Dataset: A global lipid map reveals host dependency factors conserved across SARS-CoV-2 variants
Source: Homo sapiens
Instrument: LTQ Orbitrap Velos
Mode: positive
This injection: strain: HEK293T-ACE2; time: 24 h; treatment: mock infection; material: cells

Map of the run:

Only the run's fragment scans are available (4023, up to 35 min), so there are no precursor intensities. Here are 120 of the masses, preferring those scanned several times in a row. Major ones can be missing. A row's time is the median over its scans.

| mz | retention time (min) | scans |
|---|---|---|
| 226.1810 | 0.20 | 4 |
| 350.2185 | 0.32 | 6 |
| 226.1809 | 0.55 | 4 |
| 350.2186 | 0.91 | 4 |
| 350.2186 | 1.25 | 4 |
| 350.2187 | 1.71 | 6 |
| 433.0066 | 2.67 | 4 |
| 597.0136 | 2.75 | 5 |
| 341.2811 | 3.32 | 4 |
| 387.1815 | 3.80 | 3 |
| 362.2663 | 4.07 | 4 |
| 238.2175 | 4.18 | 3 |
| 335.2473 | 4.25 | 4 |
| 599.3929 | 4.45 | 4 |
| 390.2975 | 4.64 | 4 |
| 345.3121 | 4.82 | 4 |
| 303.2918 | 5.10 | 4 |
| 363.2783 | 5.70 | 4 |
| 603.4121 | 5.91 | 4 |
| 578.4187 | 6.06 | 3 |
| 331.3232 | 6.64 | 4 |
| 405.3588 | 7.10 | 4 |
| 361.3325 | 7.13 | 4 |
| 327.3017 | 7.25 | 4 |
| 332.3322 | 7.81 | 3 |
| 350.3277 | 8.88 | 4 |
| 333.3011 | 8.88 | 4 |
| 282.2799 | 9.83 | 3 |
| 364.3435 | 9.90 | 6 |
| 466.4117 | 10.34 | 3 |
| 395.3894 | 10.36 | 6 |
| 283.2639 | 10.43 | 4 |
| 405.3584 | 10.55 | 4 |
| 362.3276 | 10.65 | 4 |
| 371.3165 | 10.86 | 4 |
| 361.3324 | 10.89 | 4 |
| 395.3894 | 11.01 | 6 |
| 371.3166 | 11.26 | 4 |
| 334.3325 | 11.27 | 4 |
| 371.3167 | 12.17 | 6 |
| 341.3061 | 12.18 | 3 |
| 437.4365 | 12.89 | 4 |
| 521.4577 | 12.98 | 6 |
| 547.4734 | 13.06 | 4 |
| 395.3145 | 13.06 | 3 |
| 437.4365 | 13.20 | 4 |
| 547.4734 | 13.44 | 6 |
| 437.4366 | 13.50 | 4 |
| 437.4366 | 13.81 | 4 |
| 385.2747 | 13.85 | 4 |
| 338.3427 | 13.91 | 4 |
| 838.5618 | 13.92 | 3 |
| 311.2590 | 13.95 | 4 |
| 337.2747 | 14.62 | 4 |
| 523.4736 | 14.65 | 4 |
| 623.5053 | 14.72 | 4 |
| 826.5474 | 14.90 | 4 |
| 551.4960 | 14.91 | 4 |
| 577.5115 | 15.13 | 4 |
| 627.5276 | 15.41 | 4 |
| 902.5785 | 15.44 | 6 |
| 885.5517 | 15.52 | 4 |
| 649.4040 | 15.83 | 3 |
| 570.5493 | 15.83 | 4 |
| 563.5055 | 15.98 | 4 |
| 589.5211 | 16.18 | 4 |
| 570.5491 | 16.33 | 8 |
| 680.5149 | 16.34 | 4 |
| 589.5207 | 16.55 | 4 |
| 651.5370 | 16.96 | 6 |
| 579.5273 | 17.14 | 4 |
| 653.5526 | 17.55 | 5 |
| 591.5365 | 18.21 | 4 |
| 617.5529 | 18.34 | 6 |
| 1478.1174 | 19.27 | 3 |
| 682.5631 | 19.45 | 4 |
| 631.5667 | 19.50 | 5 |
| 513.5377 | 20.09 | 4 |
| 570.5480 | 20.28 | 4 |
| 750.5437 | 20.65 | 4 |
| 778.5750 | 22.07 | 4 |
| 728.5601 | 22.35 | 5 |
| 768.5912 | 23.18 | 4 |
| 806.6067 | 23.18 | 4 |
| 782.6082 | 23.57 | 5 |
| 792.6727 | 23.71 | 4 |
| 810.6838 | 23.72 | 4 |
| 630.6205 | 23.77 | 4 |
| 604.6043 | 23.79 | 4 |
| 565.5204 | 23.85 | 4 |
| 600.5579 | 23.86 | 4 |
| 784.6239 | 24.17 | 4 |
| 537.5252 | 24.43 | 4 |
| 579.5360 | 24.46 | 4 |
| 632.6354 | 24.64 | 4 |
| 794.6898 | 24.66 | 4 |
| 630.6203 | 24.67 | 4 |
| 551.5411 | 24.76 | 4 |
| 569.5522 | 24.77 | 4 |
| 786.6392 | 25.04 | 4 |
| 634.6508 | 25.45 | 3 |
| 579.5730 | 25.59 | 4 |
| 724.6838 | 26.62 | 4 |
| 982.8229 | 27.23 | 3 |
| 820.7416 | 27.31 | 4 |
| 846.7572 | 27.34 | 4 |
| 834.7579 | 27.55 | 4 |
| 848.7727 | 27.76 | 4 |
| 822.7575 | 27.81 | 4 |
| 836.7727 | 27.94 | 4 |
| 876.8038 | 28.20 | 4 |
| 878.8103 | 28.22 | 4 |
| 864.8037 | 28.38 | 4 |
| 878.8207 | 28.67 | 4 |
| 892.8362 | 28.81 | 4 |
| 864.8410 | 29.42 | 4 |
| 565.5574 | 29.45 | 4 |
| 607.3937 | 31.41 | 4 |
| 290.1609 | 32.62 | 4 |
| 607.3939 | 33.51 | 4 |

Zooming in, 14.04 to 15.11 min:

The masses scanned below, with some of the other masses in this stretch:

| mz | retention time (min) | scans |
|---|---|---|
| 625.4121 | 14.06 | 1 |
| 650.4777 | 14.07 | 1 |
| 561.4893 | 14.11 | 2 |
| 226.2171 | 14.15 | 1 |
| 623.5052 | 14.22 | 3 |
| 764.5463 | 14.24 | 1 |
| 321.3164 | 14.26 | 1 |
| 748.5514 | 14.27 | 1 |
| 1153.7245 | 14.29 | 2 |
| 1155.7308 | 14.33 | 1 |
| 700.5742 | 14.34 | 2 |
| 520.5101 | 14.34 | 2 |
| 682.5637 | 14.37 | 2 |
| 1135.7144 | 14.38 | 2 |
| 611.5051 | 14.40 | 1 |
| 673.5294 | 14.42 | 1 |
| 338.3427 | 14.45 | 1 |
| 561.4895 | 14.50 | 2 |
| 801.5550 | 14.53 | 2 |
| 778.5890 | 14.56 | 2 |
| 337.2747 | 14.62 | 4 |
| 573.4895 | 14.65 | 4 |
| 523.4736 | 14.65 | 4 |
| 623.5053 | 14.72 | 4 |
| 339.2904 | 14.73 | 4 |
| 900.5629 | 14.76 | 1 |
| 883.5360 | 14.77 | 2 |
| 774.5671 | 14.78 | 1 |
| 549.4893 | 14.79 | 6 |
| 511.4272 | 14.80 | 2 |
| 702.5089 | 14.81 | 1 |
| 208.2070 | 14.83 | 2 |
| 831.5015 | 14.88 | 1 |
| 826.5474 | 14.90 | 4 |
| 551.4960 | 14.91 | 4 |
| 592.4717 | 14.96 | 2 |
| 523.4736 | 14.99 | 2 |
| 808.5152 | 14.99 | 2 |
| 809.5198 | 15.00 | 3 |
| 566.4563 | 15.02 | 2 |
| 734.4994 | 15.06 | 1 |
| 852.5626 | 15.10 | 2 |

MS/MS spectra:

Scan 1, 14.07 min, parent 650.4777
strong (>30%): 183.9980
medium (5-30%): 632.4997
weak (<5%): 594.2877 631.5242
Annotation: Ion formula probably C34H69NO8P+. A better scan would help confirm this. Some main peaks are unassigned, so the spectrum may be mixed.

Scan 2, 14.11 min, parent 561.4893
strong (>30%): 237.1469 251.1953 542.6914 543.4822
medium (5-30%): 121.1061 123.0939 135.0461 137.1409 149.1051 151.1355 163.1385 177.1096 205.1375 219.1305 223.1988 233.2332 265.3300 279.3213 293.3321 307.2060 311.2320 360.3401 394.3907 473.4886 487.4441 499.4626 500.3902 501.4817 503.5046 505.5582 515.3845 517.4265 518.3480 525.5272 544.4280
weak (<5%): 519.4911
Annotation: Ion formula probably C36H65O4+. Some main peaks are unassigned, so the spectrum may be mixed.

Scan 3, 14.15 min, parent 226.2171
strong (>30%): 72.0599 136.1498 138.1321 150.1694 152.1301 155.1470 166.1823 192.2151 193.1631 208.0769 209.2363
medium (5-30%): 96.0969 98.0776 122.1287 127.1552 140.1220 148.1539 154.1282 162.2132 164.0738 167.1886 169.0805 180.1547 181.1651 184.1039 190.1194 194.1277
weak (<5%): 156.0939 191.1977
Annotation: Ion formula probably C14H28NO+. Another ion of the same compound would help confirm this. Some main peaks are unassigned, so the spectrum may be mixed.

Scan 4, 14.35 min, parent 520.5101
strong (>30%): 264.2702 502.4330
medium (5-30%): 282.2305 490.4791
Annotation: [M+H-H2O]+ of Cer 18:1;O2/16:0, C34H67NO3 (rule-based lipid annotation). Double-bond positions are not determined.
Peaks:
  264.2702 = C18H34N+

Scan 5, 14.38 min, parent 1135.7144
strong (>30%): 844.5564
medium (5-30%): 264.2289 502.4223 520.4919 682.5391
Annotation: Likely formula C57H104N2O21 ([M+H-H2O]+, ion C57H103N2O20+). A better scan would help confirm this. (p = 0.75).
Possible structures for C57H104N2O21 [M+H-H2O]+ (probability):
  GM3 d18:1/16:0, CCCCCCCCCCCCCC=CC(O)C(COC1OC(CO)C(OC2OC(CO)C(O)C(OC3(C(=O)O)CC(O)C(NC(C)=O)C(C(O)C(O)CO)O3)C2O)C(O)C1O)NC(=O)CCCCCCCCCCCCCCC, p=0.21
  none of these, p=0.79

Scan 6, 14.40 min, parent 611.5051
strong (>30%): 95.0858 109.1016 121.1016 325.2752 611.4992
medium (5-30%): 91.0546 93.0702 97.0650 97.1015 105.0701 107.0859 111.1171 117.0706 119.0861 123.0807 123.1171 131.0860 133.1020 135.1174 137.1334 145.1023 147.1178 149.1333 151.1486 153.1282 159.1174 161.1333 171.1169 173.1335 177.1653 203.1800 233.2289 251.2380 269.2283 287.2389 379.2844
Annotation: Formula candidates: C40H67O4+, score 0.56. If right, neutral C40H66O4, [M+H]+. If C40H67O4+: fragment formulas: 379.2844 C23H39O4+, 325.2752 C20H37O3+, 287.2389 C20H31O+, 269.2283 C20H29+, 251.2380 C17H31O+, 203.1800 C15H23+, 177.1653 C13H21+, 173.1335 C13H17+, 171.1169 C13H15+, 161.1333 C12H17+, 159.1174 C12H15+, 153.1282 C10H17O+, 151.1486 C11H19+, 149.1333 C11H17+, 147.1178 C11H15+, 145.1023 C11H13+, 137.1334 C10H17+, 135.1174 C10H15+, 133.1020 C10H13+, 131.0860 C10H11+, 123.1171 C9H15+, 123.0807 C8H11O+, 121.1016 C9H13+, 119.0861 C9H11+, 117.0706 C9H9+, 111.1171 C8H15+, 109.1016 C8H13+, 107.0859 C8H11+, 105.0701 C8H9+, 97.1015 C7H13+, 97.0650 C6H9O+, 95.0858 C7H11+, 93.0702 C7H9+, 91.0546 C7H7+. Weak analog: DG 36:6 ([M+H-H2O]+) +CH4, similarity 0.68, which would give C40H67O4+.

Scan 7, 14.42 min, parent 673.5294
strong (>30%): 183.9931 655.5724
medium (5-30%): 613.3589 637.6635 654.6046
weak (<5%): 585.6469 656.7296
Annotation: Ion formula probably C37H74N2O6P+. (p = 0.57).
Peaks:
  183.9931 = C7H5O4P+•

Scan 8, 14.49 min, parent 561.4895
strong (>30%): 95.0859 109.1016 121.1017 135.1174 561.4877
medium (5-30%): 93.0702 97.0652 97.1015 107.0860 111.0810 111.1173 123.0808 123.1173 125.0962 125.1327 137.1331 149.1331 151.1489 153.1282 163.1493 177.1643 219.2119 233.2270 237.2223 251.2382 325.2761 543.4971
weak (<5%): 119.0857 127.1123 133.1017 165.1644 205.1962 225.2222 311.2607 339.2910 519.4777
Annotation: Ion formula probably C36H65O4+.
Peaks:
  93.0702 = C7H9+
  95.0859 = C7H11+
  97.0652 = C6H9O+
  97.1015 = C7H13+
  107.0860 = C8H11+
  109.1016 = C8H13+
  111.0810 = C7H11O+
  111.1173 = C8H15+
  119.0857 = C9H11+
  121.1017 = C9H13+
  123.0808 = C8H11O+
  123.1173 = C9H15+
  125.0962 = C8H13O+
  125.1327 = C9H17+
  127.1123 = C8H15O+
  133.1017 = C10H13+
  135.1174 = C10H15+
  137.1331 = C10H17+
  149.1331 = C11H17+
  151.1489 = C11H19+
  153.1282 = C10H17O+
  163.1493 = C12H19+
  165.1644 = C12H21+
  177.1643 = C13H21+
  205.1962 = C15H25+
  219.2119 = C16H27+
  225.2222 = C15H29O+
  233.2270 = C17H29+
  237.2223 = C16H29O+
  251.2382 = C17H31O+
  311.2607 = C19H35O3+
  325.2761 = C20H37O3+
  339.2910 = C21H39O3+
  519.4777 = C34H63O3+ (loss of C2H2O)
  561.4877 = C36H65O4+ precursor

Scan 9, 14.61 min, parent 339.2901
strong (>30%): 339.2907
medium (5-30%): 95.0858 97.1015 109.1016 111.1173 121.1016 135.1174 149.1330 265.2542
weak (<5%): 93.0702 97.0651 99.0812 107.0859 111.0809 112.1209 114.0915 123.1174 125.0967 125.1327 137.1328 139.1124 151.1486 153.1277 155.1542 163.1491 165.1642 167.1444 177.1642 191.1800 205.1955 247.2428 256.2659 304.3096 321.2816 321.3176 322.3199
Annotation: Ion formula C21H39O3+; adduct and structure open. (p = 1.00).
Peaks:
  93.0702 = C7H9+
  95.0858 = C7H11+
  97.0651 = C6H9O+
  97.1015 = C7H13+
  99.0812 = C6H11O+
  107.0859 = C8H11+
  109.1016 = C8H13+
  111.0809 = C7H11O+
  111.1173 = C8H15+
  121.1016 = C9H13+
  123.1174 = C9H15+
  125.0967 = C8H13O+
  125.1327 = C9H17+
  135.1174 = C10H15+
  137.1328 = C10H17+
  139.1124 = C9H15O+
  149.1330 = C11H17+
  151.1486 = C11H19+
  153.1277 = C10H17O+
  163.1491 = C12H19+
  165.1642 = C12H21+
  167.1444 = C11H19O+
  177.1642 = C13H21+
  191.1800 = C14H23+
  205.1955 = C15H25+
  247.2428 = C18H31+ (loss of C3H8O3)
  265.2542 = C18H33O+ (loss of C3H6O2)
  321.2816 = C21H37O2+ (loss of H2O)
  339.2907 = C21H39O3+ precursor

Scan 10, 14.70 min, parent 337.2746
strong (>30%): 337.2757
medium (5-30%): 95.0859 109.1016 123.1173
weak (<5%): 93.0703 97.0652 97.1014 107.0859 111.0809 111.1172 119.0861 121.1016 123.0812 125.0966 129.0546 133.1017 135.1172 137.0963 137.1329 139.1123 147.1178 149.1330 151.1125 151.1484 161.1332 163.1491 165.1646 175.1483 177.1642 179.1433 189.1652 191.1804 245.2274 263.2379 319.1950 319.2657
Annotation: A weak lead: MG 18:2, C21H38O4, [M+H-H2O]+. (p = 0.64).
Peaks:
  93.0703 = C7H9+
  95.0859 = C7H11+
  97.0652 = C6H9O+
  97.1014 = C7H13+
  107.0859 = C8H11+
  109.1016 = C8H13+
  111.0809 = C7H11O+
  111.1172 = C8H15+
  119.0861 = C9H11+
  121.1016 = C9H13+
  123.0812 = C8H11O+
  123.1173 = C9H15+
  125.0966 = C8H13O+
  129.0546 = C6H9O3+
  133.1017 = C10H13+
  135.1172 = C10H15+
  137.0963 = C9H13O+
  137.1329 = C10H17+
  139.1123 = C9H15O+
  147.1178 = C11H15+
  149.1330 = C11H17+
  151.1125 = C10H15O+
  151.1484 = C11H19+
  161.1332 = C12H17+
  163.1491 = C12H19+
  165.1646 = C12H21+
  175.1483 = C13H19+
  177.1642 = C13H21+
  179.1433 = C12H19O+
  189.1652 = C14H21+
  191.1804 = C14H23+
  245.2274 = C18H29+ (loss of C3H8O3)
  263.2379 = C18H31O+ (loss of C3H6O2)
  319.2657 = C21H35O2+ (loss of H2O)
  337.2757 = C21H37O3+ precursor

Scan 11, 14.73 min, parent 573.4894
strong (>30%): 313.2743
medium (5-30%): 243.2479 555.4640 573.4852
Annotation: Ion formula probably C37H65O4+. (p = 0.61).
Peaks:
  313.2743 = C19H37O3+
  573.4852 = C37H65O4+ precursor

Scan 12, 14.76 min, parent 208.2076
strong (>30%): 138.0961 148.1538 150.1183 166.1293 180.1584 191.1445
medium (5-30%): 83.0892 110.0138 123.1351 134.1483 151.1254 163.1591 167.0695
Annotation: Ion formula probably C14H26N+. A better scan would help confirm this. Some main peaks are unassigned, so the spectrum may be mixed.

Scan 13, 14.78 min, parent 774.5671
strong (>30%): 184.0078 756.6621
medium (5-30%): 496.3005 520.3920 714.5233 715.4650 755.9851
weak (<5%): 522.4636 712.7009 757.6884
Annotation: Probably PS 36:0, C42H82NO10P, as [M+H-H2O]+. (p = 0.89).
Peaks:
  522.4636 = C29H65NO4P+

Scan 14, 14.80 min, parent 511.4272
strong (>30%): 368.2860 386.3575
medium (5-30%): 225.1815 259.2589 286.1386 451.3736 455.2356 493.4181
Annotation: Precursor loses H2O to 493.4181. Formula candidates: C33H55N2O2+, score 0.70. If right, neutral C33H54N2O2, [M+H]+.

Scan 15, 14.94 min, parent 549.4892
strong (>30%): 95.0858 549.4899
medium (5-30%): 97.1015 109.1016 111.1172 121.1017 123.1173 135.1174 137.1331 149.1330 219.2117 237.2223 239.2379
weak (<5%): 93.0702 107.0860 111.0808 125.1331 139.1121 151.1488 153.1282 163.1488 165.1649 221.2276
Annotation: Likely formula C35H66O5 ([M+H-H2O]+, ion C35H65O4+). (p = 0.92). Class: Glycerolipids.
Peaks:
  93.0702 = C7H9+
  95.0858 = C7H11+
  97.1015 = C7H13+
  107.0860 = C8H11+
  109.1016 = C8H13+
  111.0808 = C7H11O+
  111.1172 = C8H15+
  121.1017 = C9H13+
  123.1173 = C9H15+
  125.1331 = C9H17+
  135.1174 = C10H15+
  137.1331 = C10H17+
  139.1121 = C9H15O+
  149.1330 = C11H17+
  151.1488 = C11H19+
  153.1282 = C10H17O+
  163.1488 = C12H19+
  165.1649 = C12H21+
  219.2117 = C16H27+
  221.2276 = C16H29+
  237.2223 = C16H29O+
  239.2379 = C16H31O+
  549.4899 = C35H65O4+ precursor

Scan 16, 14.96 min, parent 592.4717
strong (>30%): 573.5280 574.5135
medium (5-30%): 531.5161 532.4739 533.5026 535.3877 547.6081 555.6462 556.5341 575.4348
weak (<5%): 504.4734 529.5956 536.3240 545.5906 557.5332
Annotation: Ion formula C32H67NO6P+; adduct and structure open. A better scan would help confirm this. Some main peaks are unassigned, so the spectrum may be mixed.

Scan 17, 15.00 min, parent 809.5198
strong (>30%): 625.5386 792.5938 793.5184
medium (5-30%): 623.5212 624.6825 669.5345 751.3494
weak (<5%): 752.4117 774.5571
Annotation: A weak lead: PI 32:1, C41H77O13P, [M+H]+. Another ion of the same compound would help confirm this. (p = 0.64).
Peaks:
  623.5212 = C38H72O4P+
  625.5386 = C38H73O6+
  669.5345 = C39H73O8+

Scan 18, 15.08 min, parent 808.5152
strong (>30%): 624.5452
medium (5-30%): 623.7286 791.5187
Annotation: Ion formula C44H75NO10P+; adduct and structure open. (p = 0.95) Class: Glycerophospholipids. A better scan would help confirm this.

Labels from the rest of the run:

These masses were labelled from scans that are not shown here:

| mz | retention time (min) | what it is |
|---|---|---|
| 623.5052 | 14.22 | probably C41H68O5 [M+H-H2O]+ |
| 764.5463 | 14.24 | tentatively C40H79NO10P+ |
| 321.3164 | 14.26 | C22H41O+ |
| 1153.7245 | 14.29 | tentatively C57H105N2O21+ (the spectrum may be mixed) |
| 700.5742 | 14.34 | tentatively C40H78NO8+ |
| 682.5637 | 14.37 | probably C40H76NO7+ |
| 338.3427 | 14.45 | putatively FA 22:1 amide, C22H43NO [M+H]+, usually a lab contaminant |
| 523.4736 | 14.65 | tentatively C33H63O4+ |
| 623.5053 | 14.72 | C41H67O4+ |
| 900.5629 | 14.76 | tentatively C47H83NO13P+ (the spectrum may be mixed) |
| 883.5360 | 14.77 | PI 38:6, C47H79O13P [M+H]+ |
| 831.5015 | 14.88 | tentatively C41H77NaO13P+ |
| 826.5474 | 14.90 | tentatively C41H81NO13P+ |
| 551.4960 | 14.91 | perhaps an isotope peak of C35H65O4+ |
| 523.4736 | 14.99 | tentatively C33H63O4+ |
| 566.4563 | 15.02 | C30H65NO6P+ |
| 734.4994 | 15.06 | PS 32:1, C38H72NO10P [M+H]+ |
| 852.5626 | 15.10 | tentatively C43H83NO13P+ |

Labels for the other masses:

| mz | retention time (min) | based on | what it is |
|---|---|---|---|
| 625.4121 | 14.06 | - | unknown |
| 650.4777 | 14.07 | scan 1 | tentatively C34H69NO8P+ (the spectrum may be mixed) |
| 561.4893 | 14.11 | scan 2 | tentatively C36H65O4+ (the spectrum may be mixed) |
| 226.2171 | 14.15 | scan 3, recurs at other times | tentatively C14H28NO+ (the spectrum may be mixed) (perhaps background, or a peak's tail) |
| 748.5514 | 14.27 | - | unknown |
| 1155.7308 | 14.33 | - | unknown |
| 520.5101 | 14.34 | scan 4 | Cer 18:1;O2/16:0, C34H67NO3 [M+H-H2O]+ |
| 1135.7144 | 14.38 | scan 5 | probably C57H104N2O21 [M+H-H2O]+ |
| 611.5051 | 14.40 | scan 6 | unknown |
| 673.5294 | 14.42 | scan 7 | tentatively C37H74N2O6P+ |
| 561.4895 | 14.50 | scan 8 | tentatively C36H65O4+ |
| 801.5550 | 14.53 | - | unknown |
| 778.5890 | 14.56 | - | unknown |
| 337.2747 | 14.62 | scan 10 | tentatively MG 18:2, C21H38O4 [M+H-H2O]+ |
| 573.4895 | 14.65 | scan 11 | tentatively C37H65O4+ |
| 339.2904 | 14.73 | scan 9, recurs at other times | C21H39O3+ (perhaps background, or a peak's tail) |
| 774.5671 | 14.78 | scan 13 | likely PS 36:0, C42H82NO10P [M+H-H2O]+ |
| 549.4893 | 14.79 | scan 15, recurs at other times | probably C35H66O5 [M+H-H2O]+ (perhaps background, or a peak's tail) |
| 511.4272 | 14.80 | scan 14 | unknown |
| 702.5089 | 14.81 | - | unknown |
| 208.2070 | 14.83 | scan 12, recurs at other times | tentatively C14H26N+ (the spectrum may be mixed) (perhaps background, or a peak's tail) |
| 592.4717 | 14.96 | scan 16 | probably C32H67NO6P+ (the spectrum may be mixed) |
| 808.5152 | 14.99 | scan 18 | probably C44H75NO10P+ |
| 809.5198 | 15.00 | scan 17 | tentatively PI 32:1, C41H77O13P [M+H]+ |